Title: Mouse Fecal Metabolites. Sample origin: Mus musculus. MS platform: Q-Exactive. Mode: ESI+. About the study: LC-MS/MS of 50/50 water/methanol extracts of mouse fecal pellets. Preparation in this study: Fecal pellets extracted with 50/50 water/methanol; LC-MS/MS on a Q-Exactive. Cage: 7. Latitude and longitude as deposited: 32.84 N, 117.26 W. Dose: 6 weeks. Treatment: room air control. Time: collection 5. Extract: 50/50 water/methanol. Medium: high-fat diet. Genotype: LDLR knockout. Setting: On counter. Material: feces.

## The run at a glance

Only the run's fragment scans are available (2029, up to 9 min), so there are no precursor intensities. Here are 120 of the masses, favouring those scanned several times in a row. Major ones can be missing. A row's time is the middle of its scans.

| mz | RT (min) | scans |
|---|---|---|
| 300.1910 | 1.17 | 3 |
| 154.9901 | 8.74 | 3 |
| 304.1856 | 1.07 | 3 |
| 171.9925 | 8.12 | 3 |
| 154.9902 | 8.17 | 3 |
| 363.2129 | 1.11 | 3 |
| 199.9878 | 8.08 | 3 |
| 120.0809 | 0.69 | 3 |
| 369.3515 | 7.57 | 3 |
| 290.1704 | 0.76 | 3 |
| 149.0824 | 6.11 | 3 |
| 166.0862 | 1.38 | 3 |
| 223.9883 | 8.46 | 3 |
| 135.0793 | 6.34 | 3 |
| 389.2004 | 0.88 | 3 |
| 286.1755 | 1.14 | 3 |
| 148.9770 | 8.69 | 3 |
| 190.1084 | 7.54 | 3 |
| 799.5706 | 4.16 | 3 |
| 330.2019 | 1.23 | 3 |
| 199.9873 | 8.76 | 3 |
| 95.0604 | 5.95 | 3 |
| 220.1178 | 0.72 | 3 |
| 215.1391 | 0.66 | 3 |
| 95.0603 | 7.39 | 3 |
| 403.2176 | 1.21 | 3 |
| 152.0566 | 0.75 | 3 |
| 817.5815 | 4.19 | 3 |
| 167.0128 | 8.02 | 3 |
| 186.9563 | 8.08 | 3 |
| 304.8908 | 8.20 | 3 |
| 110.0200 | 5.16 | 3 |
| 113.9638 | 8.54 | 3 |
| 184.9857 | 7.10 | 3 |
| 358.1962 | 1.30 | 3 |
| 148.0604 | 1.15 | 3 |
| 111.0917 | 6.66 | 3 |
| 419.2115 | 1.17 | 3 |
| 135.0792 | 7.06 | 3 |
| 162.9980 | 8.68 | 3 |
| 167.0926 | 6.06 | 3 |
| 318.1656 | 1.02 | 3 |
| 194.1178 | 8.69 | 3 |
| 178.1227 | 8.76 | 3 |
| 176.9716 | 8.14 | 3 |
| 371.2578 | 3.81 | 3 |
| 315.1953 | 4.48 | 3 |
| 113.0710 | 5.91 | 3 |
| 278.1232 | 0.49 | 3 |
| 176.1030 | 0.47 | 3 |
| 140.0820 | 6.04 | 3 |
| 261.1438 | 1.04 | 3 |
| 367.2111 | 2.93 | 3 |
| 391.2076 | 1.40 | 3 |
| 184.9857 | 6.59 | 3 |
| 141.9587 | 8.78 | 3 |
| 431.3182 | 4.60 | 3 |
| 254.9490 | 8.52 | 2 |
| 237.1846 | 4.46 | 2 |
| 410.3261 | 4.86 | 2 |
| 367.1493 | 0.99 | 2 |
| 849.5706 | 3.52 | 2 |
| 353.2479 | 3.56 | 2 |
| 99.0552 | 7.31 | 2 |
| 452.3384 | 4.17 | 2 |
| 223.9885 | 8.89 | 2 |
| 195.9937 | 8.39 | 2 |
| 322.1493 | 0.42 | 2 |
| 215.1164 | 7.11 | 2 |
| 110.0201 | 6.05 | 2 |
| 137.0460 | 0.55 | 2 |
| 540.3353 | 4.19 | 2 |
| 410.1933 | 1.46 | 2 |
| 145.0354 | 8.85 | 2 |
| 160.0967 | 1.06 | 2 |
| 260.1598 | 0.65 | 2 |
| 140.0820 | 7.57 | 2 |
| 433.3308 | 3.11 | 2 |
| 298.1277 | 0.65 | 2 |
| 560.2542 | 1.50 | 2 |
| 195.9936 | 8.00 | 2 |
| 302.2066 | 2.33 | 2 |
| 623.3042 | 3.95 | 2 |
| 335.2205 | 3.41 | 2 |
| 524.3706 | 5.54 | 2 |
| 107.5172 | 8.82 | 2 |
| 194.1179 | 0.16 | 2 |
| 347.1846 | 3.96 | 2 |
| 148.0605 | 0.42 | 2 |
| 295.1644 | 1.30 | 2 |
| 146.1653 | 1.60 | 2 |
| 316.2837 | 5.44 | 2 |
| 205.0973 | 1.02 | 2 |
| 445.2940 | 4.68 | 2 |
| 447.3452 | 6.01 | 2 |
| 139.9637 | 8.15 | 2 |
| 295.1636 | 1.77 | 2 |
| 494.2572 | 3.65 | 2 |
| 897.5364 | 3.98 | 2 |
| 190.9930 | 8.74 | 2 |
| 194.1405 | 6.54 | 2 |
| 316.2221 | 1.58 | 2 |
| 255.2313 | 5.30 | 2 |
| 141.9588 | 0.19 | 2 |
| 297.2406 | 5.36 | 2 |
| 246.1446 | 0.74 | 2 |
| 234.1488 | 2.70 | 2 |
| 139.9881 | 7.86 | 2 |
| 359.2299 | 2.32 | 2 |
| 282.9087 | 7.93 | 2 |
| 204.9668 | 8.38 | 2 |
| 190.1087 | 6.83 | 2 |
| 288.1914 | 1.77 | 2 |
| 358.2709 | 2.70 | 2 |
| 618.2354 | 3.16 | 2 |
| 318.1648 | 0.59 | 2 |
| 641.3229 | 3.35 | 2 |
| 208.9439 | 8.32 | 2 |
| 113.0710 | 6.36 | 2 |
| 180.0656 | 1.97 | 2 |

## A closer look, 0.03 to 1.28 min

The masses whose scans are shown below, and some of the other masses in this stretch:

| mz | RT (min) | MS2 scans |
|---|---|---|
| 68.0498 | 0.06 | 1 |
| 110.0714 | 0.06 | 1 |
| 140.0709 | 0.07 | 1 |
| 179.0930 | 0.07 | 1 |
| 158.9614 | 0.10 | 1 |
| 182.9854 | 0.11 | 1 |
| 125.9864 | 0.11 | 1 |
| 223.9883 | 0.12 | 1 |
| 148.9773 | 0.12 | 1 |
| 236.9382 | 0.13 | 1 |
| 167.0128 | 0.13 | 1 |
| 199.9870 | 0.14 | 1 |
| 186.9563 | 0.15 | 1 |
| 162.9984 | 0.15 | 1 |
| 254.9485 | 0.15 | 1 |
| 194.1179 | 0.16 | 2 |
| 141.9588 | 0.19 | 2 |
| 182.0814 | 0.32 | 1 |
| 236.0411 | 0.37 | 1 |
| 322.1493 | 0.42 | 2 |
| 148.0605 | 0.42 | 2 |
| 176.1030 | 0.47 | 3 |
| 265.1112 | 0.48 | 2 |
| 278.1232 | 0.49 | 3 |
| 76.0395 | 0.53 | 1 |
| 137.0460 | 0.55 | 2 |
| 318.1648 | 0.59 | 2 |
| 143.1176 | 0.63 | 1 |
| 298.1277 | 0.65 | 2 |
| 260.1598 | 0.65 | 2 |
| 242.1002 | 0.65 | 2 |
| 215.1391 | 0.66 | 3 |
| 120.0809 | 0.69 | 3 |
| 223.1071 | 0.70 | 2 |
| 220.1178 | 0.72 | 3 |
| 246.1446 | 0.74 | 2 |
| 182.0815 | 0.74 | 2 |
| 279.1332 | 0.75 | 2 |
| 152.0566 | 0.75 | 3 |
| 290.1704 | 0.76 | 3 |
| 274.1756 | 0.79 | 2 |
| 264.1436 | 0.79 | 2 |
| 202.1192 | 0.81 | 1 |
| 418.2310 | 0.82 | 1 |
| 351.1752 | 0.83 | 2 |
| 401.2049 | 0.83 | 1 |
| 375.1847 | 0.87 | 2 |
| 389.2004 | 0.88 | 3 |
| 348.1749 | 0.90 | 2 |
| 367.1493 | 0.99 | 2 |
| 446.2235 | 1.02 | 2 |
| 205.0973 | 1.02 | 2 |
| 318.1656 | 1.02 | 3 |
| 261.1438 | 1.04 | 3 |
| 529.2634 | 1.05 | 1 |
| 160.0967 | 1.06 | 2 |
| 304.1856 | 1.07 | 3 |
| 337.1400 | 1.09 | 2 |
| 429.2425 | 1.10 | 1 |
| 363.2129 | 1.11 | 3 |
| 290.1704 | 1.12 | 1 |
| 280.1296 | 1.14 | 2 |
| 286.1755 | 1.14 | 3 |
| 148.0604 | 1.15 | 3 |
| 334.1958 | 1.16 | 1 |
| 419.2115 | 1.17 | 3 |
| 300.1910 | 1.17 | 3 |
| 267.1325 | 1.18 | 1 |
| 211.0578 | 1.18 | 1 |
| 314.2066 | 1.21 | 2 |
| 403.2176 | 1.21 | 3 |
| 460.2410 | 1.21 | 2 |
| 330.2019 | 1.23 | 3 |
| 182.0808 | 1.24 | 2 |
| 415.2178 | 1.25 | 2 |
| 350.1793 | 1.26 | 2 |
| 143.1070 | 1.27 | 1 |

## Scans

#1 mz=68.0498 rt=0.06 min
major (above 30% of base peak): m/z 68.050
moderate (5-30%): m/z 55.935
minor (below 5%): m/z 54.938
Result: Ion formula probably C4H6N+. May be an in-source fragment.

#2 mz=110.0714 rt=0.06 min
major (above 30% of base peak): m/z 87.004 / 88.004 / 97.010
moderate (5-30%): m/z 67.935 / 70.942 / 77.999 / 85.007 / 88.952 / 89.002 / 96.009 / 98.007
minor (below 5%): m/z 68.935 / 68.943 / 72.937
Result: The ion is C5H8N3+. A better scan would help confirm this. Much of the strong signal is not assigned to this ion.

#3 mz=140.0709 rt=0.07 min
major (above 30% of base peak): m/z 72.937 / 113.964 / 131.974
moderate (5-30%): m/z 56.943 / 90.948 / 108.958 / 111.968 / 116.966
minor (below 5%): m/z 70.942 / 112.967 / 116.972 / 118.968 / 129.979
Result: Likely inorganic or metal-containing ion.

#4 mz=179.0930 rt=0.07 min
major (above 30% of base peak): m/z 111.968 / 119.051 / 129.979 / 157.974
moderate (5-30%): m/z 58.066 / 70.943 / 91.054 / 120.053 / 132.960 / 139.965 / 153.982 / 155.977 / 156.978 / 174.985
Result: Ion formula probably C8H11N4O+. A better scan would help confirm this. Much of the strong signal is not assigned to this ion.

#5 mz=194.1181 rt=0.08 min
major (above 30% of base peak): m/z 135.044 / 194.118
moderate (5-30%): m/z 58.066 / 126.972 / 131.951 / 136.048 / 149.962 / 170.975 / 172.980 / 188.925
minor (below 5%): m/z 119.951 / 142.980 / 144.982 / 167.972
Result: Likely formula C11H15NO2 ([M+H]+, ion C11H16NO2+).
Peak formulas, by exact mass: m/z 58.066 C3H8N+ | m/z 135.044 C8H7O2+ (C3H9N lost) | m/z 194.118 precursor

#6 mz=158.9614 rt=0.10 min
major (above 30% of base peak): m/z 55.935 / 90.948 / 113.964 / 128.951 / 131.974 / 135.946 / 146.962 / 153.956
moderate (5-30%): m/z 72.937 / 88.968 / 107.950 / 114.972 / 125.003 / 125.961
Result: Likely salt cluster ion.

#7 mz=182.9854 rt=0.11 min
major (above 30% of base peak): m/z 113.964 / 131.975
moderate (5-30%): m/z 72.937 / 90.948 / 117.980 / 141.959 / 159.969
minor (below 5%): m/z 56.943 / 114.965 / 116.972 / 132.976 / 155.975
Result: Likely inorganic or metal-containing ion.

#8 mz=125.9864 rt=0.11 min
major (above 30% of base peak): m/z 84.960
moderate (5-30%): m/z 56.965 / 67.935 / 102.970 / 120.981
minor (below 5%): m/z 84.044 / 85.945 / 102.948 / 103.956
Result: Likely calcium adduct ion: CaC3H4NO2+.

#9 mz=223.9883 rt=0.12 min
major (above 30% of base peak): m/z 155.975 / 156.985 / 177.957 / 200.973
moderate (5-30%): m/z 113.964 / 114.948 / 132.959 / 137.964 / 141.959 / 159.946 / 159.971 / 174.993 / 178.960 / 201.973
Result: Likely inorganic or metal-containing ion.

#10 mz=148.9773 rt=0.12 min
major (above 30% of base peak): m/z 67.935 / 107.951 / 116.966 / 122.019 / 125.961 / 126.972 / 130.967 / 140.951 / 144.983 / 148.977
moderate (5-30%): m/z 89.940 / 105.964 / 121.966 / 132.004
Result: Likely inorganic or metal-containing ion.

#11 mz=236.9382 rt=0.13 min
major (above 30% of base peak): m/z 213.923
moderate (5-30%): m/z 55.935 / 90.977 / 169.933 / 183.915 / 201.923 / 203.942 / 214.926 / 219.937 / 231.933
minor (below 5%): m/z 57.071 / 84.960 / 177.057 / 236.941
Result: Likely inorganic or metal-containing ion.

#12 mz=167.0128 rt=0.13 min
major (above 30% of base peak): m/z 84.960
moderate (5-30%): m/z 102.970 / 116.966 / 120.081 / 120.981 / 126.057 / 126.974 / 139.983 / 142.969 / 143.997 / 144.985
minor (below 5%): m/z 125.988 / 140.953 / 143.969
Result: Likely inorganic or metal-containing ion.

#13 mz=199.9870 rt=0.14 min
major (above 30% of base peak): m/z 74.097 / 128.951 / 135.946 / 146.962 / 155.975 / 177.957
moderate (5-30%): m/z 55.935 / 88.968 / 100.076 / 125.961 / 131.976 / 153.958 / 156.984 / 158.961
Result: Likely inorganic or metal-containing ion.

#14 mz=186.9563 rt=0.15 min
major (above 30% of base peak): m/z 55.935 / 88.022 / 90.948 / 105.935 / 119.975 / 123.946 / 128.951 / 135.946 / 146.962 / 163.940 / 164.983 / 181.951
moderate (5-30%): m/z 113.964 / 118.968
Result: Likely inorganic or metal-containing ion.

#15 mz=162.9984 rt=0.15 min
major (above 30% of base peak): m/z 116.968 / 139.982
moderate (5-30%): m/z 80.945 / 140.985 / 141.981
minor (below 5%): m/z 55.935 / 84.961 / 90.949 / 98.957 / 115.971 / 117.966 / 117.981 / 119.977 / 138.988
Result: Likely inorganic or metal-containing ion.

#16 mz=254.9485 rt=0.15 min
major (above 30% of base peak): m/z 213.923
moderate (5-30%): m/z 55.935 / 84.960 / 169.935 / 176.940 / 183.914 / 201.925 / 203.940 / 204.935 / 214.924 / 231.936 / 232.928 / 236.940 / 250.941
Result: Likely inorganic or metal-containing ion.

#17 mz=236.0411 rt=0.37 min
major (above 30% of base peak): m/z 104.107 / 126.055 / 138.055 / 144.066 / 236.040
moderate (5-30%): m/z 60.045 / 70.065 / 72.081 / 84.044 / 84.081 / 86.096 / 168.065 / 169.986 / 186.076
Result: The ion is C6H12KN3NaO3+. Another ion of the same compound would help confirm this.
Peak formulas, by exact mass: m/z 60.045 C2H6NO+ | m/z 70.065 C4H8N+ | m/z 72.081 C4H10N+ | m/z 84.044 C4H6NO+ | m/z 84.081 C5H10N+ | m/z 86.096 C5H12N+ | m/z 126.055 C6H8NO2+ | m/z 236.040 precursor

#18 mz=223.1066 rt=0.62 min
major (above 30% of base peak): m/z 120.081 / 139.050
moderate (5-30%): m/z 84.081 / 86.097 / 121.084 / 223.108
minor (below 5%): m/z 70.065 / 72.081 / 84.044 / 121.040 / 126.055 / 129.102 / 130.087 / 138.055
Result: Likely formula C11H14N2O3 ([M+H]+, ion C11H15N2O3+).
Peak formulas, by exact mass: m/z 70.065 C4H8N+ | m/z 84.081 C5H10N+ | m/z 86.097 C5H12N+ | m/z 120.081 C8H10N+ | m/z 138.055 C7H8NO2+ (C4H7NO lost) | m/z 139.050 C6H7N2O2+ (C5H8O lost) | m/z 223.108 precursor
Structure candidates for C11H14N2O3 [M+H]+, most likely first: Glycyl-phenylalanine, NCC(=O)NC(Cc1ccccc1)C(=O)O 25% | 2-(pentanoylamino)pyridine-3-carboxylic acid, CCCCC(=O)Nc1ncccc1C(=O)O 3% | other 72%

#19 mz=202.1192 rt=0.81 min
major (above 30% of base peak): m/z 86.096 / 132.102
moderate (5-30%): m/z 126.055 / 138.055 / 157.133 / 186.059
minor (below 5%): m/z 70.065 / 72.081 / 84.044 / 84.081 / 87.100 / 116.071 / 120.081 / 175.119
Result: Candidate ion formulas, none certain: C8H16N3O3+ 0.13. Fragments with one fitting formula: 86.096 C5H12N+. Often a marker: 86.096 (leucine or isoleucine immonium); isomers are possible.

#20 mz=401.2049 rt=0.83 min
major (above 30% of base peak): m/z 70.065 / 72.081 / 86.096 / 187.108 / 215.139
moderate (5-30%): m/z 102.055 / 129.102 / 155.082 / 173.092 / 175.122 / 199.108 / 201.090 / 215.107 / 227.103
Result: Fragments with one fitting formula: 102.055 C4H8NO2+, 86.096 C5H12N+, 72.081 C4H10N+, 70.065 C4H8N+. Often a marker: 86.096 (leucine or isoleucine immonium), 70.065 (proline immonium); isomers are possible.

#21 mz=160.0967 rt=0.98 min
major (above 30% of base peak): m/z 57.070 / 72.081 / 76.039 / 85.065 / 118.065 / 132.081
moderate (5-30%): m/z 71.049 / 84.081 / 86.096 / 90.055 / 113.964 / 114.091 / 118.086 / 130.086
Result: Likely formula C7H13NO3 ([M+H]+, ion C7H14NO3+).
Peak formulas, by exact mass: m/z 57.070 C4H9+ | m/z 71.049 C4H7O+ (C3H7NO2 lost) | m/z 72.081 C4H10N+ (C3H4O3 lost) | m/z 76.039 C2H6NO2+ (C5H8O lost) | m/z 84.081 C5H10N+ (C2H4O3 lost) | m/z 85.065 C5H9O+ (C2H5NO2 lost) | m/z 86.096 C5H12N+ (C2H2O3 lost) | m/z 90.055 C3H8NO2+ (C4H6O lost) | m/z 114.091 C6H12NO+ (CH2O2 lost) | m/z 118.086 C5H12NO2+ (C2H2O lost) | m/z 130.086 C6H12NO2+ (CH2O lost)
Structure candidates for C7H13NO3 [M+H]+, most likely first: Gly-C5:0, CCCCC(=O)NCC(=O)O 29% | Isovalerylglycine, CC(C)CC(=O)NCC(=O)O 15% | 2-methylbutyrylglycine, CCC(C)C(=O)NCC(=O)O 5% | other 51%

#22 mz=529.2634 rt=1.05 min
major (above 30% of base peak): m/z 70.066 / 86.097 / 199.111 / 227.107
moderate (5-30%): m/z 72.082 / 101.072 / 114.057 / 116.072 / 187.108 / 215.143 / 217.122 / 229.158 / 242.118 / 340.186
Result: Likely formula C22H36N6O9 ([M+H]+, ion C22H37N6O9+). Likely class: Polypeptides.
Peak formulas, by exact mass: m/z 70.066 C4H8N+ | m/z 72.082 C4H10N+ | m/z 86.097 C5H12N+ | m/z 101.072 C4H9N2O+ | m/z 187.108 C8H15N2O3+ | m/z 199.111 C14H15O+ | m/z 215.143 C15H19O+ | m/z 217.122 C14H17O2+ | m/z 227.107 C15H15O2+ | m/z 229.158 C16H21O+ | m/z 242.118 C15H16NO2+ | m/z 340.186 C16H26N3O5+

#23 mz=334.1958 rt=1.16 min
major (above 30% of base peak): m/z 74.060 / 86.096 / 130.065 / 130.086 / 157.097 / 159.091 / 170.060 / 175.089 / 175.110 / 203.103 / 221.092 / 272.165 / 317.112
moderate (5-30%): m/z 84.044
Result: The ion is C14H28N3O6+.
Peak formulas, by exact mass: m/z 74.060 C3H8NO+ | m/z 84.044 C4H6NO+ | m/z 86.096 C5H12N+ | m/z 130.065 C9H8N+ | m/z 130.086 C6H12NO2+ | m/z 157.097 C7H13N2O2+ | m/z 159.091 C10H11N2+ | m/z 170.060 C11H8NO+ | m/z 175.110 C10H13N3+• | m/z 203.103 C8H15N2O4+ | m/z 221.092 C11H13N2O3+

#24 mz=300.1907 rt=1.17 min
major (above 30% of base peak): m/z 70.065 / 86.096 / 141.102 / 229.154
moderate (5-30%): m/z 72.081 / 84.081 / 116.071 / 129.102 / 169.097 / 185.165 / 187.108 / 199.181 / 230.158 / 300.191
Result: Tentatively Ala-Pro-Ile, CCC(C)C(NC(=O)C1CCCN1C(=O)C(C)N)C(=O)O or a related isomer (C14H25N3O4, [M+H]+). Likely class: Carboxylic acids and derivatives.
Peak formulas, by exact mass: m/z 70.065 C4H8N+ | m/z 72.081 C4H10N+ | m/z 84.081 C5H10N+ | m/z 86.096 C5H12N+ | m/z 116.071 C5H10NO2+ | m/z 129.102 C6H13N2O+ | m/z 141.102 C7H13N2O+ | m/z 169.097 C8H13N2O2+ | m/z 185.165 C10H21N2O+ | m/z 187.108 C8H15N2O3+ | m/z 199.181 C11H23N2O+ | m/z 229.154 C11H21N2O3+ (C3H5NO lost) | m/z 300.191 precursor
Structure candidates for C14H25N3O4 [M+H]+, most likely first: Ala-Pro-Ile, CCC(C)C(NC(=O)C1CCCN1C(=O)C(C)N)C(=O)O 11% | Ala-Pro-Leu, CC(C)CC(NC(=O)C1CCCN1C(=O)C(C)N)C(=O)O 5% | other 84%

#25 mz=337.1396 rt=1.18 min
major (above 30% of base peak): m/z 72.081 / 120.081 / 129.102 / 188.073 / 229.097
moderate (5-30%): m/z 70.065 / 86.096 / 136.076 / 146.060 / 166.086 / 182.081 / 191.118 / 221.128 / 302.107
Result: Likely formula C16H20N2O6 ([M+H]+, ion C16H21N2O6+). A better scan would help confirm this.
Peak formulas, by exact mass: m/z 70.065 C4H8N+ | m/z 72.081 C4H10N+ | m/z 86.096 C5H12N+ | m/z 120.081 C8H10N+ | m/z 129.102 C6H13N2O+ | m/z 136.076 C8H10NO+ | m/z 146.060 C9H8NO+ | m/z 166.086 C9H12NO2+ | m/z 182.081 C9H12NO3+ | m/z 191.118 C11H15N2O+ | m/z 221.128 C12H17N2O2+ | m/z 229.097 C13H13N2O2+
Structure candidates for C16H20N2O6 [M+H]+, most likely first: NC(Cc1cn(C2OCC(O)C(O)C2O)c2ccccc12)C(=O)O 8% | NC(Cc1c(C2OCC(O)C(O)C2O)[nH]c2ccccc12)C(=O)O 7% | NC(Cc1cn(C2OC(CO)C(O)C2O)c2ccccc12)C(=O)O (in silico) 5% | O=C(O)C1Cc2c([nH]c3ccccc23)C(C(O)C(O)C(O)CO)N1 5% | other 75%

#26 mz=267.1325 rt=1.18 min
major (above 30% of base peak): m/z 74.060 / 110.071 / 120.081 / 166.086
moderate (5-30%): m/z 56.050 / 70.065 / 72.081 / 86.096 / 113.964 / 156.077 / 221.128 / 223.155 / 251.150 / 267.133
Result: H-Thr-Phe-OH, CC(O)C(N)C(=O)NC(Cc1ccccc1)C(=O)O or a close isomer (C13H18N2O4, [M+H]+).
Peak formulas, by exact mass: m/z 56.050 C3H6N+ | m/z 70.065 C4H8N+ | m/z 72.081 C4H10N+ | m/z 74.060 C3H8NO+ | m/z 86.096 C5H12N+ | m/z 120.081 C8H10N+ | m/z 166.086 C9H12NO2+ | m/z 221.128 C12H17N2O2+ (CH2O2 lost) | m/z 267.133 precursor

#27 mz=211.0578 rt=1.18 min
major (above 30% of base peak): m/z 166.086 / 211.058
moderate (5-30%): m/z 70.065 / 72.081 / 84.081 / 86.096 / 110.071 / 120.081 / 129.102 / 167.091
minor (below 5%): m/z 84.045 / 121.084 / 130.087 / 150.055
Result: Unassigned.

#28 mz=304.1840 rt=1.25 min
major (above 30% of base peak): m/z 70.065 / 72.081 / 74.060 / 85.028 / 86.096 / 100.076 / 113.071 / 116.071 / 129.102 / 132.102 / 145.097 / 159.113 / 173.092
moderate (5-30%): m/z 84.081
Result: Likely formula C13H25N3O5 ([M+H]+, ion C13H26N3O5+).
Peak formulas, by exact mass: m/z 70.065 C4H8N+ | m/z 72.081 C4H10N+ | m/z 74.060 C3H8NO+ | m/z 84.081 C5H10N+ | m/z 85.028 C4H5O2+ | m/z 86.096 C5H12N+ | m/z 100.076 C5H10NO+ | m/z 113.071 C5H9N2O+ | m/z 116.071 C5H10NO2+ | m/z 129.102 C6H13N2O+ | m/z 132.102 C6H14NO2+ | m/z 145.097 C6H13N2O2+ | m/z 159.113 C7H15N2O2+ | m/z 173.092 C7H13N2O3+

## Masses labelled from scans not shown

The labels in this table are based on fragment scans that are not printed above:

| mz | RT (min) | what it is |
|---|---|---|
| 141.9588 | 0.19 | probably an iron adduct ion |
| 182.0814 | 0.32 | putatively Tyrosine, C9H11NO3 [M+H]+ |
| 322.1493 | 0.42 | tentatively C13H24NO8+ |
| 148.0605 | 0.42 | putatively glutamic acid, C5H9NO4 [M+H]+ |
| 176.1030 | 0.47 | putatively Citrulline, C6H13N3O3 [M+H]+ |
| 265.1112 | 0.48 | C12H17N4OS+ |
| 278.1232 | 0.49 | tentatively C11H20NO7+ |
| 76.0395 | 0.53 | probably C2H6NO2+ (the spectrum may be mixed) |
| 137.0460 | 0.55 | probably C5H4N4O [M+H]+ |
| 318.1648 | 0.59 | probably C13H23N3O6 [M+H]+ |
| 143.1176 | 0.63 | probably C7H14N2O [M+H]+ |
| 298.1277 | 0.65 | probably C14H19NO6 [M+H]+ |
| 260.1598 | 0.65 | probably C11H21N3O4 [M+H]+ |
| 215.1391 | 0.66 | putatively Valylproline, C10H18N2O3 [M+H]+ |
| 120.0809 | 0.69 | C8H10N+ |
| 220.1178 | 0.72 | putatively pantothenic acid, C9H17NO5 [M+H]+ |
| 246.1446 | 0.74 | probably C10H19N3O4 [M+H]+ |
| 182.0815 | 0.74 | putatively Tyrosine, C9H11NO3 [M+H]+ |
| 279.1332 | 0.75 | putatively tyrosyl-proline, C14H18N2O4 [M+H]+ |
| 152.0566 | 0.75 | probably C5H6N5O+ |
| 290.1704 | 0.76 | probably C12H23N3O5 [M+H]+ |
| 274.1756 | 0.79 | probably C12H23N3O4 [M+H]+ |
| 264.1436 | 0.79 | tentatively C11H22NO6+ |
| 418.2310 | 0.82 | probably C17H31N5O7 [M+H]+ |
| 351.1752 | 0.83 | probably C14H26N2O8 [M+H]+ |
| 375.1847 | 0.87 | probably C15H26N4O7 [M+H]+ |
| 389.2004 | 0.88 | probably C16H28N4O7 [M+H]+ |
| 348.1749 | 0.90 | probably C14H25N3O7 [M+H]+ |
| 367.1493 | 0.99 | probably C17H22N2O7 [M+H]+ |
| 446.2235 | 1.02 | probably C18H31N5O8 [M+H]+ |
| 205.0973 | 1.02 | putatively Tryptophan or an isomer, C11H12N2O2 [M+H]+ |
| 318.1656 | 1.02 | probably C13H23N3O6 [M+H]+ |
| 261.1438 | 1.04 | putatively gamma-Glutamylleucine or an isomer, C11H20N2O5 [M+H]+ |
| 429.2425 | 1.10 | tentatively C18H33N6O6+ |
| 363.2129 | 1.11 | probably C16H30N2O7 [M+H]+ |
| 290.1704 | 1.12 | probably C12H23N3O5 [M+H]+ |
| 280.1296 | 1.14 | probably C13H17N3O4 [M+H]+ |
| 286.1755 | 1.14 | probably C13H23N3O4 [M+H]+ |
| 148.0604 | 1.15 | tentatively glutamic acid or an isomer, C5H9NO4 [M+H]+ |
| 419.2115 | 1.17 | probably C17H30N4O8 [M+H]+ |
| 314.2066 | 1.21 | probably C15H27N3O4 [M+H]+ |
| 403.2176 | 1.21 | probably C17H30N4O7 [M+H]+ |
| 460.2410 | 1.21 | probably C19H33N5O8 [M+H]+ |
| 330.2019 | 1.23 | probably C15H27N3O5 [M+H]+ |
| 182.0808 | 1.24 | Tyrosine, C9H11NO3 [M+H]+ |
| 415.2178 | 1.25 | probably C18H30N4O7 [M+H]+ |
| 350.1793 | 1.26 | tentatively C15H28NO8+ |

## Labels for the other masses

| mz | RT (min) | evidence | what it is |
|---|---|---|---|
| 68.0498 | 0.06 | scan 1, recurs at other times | tentatively C4H6N+ (perhaps background, or a peak's tail) |
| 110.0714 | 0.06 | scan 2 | probably C5H8N3+ (the spectrum may be mixed) |
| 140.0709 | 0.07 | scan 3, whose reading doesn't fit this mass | not assigned |
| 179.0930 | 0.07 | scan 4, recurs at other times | tentatively C8H11N4O+ (the spectrum may be mixed) (perhaps background, or a peak's tail) |
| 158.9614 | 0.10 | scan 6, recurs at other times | probably a salt cluster ion (perhaps background, or a peak's tail) |
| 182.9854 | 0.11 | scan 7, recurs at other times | probably an inorganic or metal-containing ion (perhaps background, or a peak's tail) |
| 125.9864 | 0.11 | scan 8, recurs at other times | probably a calcium adduct ion (perhaps background, or a peak's tail) |
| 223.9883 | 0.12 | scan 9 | probably an inorganic or metal-containing ion |
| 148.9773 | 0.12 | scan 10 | probably an inorganic or metal-containing ion |
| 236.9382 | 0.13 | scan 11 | probably an inorganic or metal-containing ion |
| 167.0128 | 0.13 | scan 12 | probably an inorganic or metal-containing ion |
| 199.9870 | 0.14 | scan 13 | probably an inorganic or metal-containing ion |
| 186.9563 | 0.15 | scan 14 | probably an inorganic or metal-containing ion |
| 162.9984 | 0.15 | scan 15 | probably an inorganic or metal-containing ion |
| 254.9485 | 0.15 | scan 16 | probably an inorganic or metal-containing ion |
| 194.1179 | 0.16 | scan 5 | probably C11H15NO2 [M+H]+ |
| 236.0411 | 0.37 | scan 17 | probably C6H12KN3NaO3+ |
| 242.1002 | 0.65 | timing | probably [M+Na]+ of the molecule that gives 220.1178 (putatively pantothenic acid) |
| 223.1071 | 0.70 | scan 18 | probably C11H14N2O3 [M+H]+ |
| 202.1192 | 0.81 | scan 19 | not assigned |
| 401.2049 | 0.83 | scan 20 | not assigned |
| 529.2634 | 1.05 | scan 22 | probably C22H36N6O9 [M+H]+ |
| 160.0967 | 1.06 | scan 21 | probably C7H13NO3 [M+H]+ |
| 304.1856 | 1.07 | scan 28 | probably C13H25N3O5 [M+H]+ |
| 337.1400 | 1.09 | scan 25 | probably C16H20N2O6 [M+H]+ |
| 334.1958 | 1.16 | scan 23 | C14H28N3O6+ |
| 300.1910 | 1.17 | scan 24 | tentatively Ala-Pro-Ile or an isomer, C14H25N3O4 [M+H]+ |
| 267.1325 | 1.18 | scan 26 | H-Thr-Phe-OH or an isomer, C13H18N2O4 [M+H]+ |
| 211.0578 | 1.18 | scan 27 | not assigned |
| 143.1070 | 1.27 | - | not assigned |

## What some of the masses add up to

- At 0.72 min, 2 masses probably come from one molecule, putatively pantothenic acid (C9H17NO5): 220.1178 [M+H]+ and 242.1002 [M+Na]+.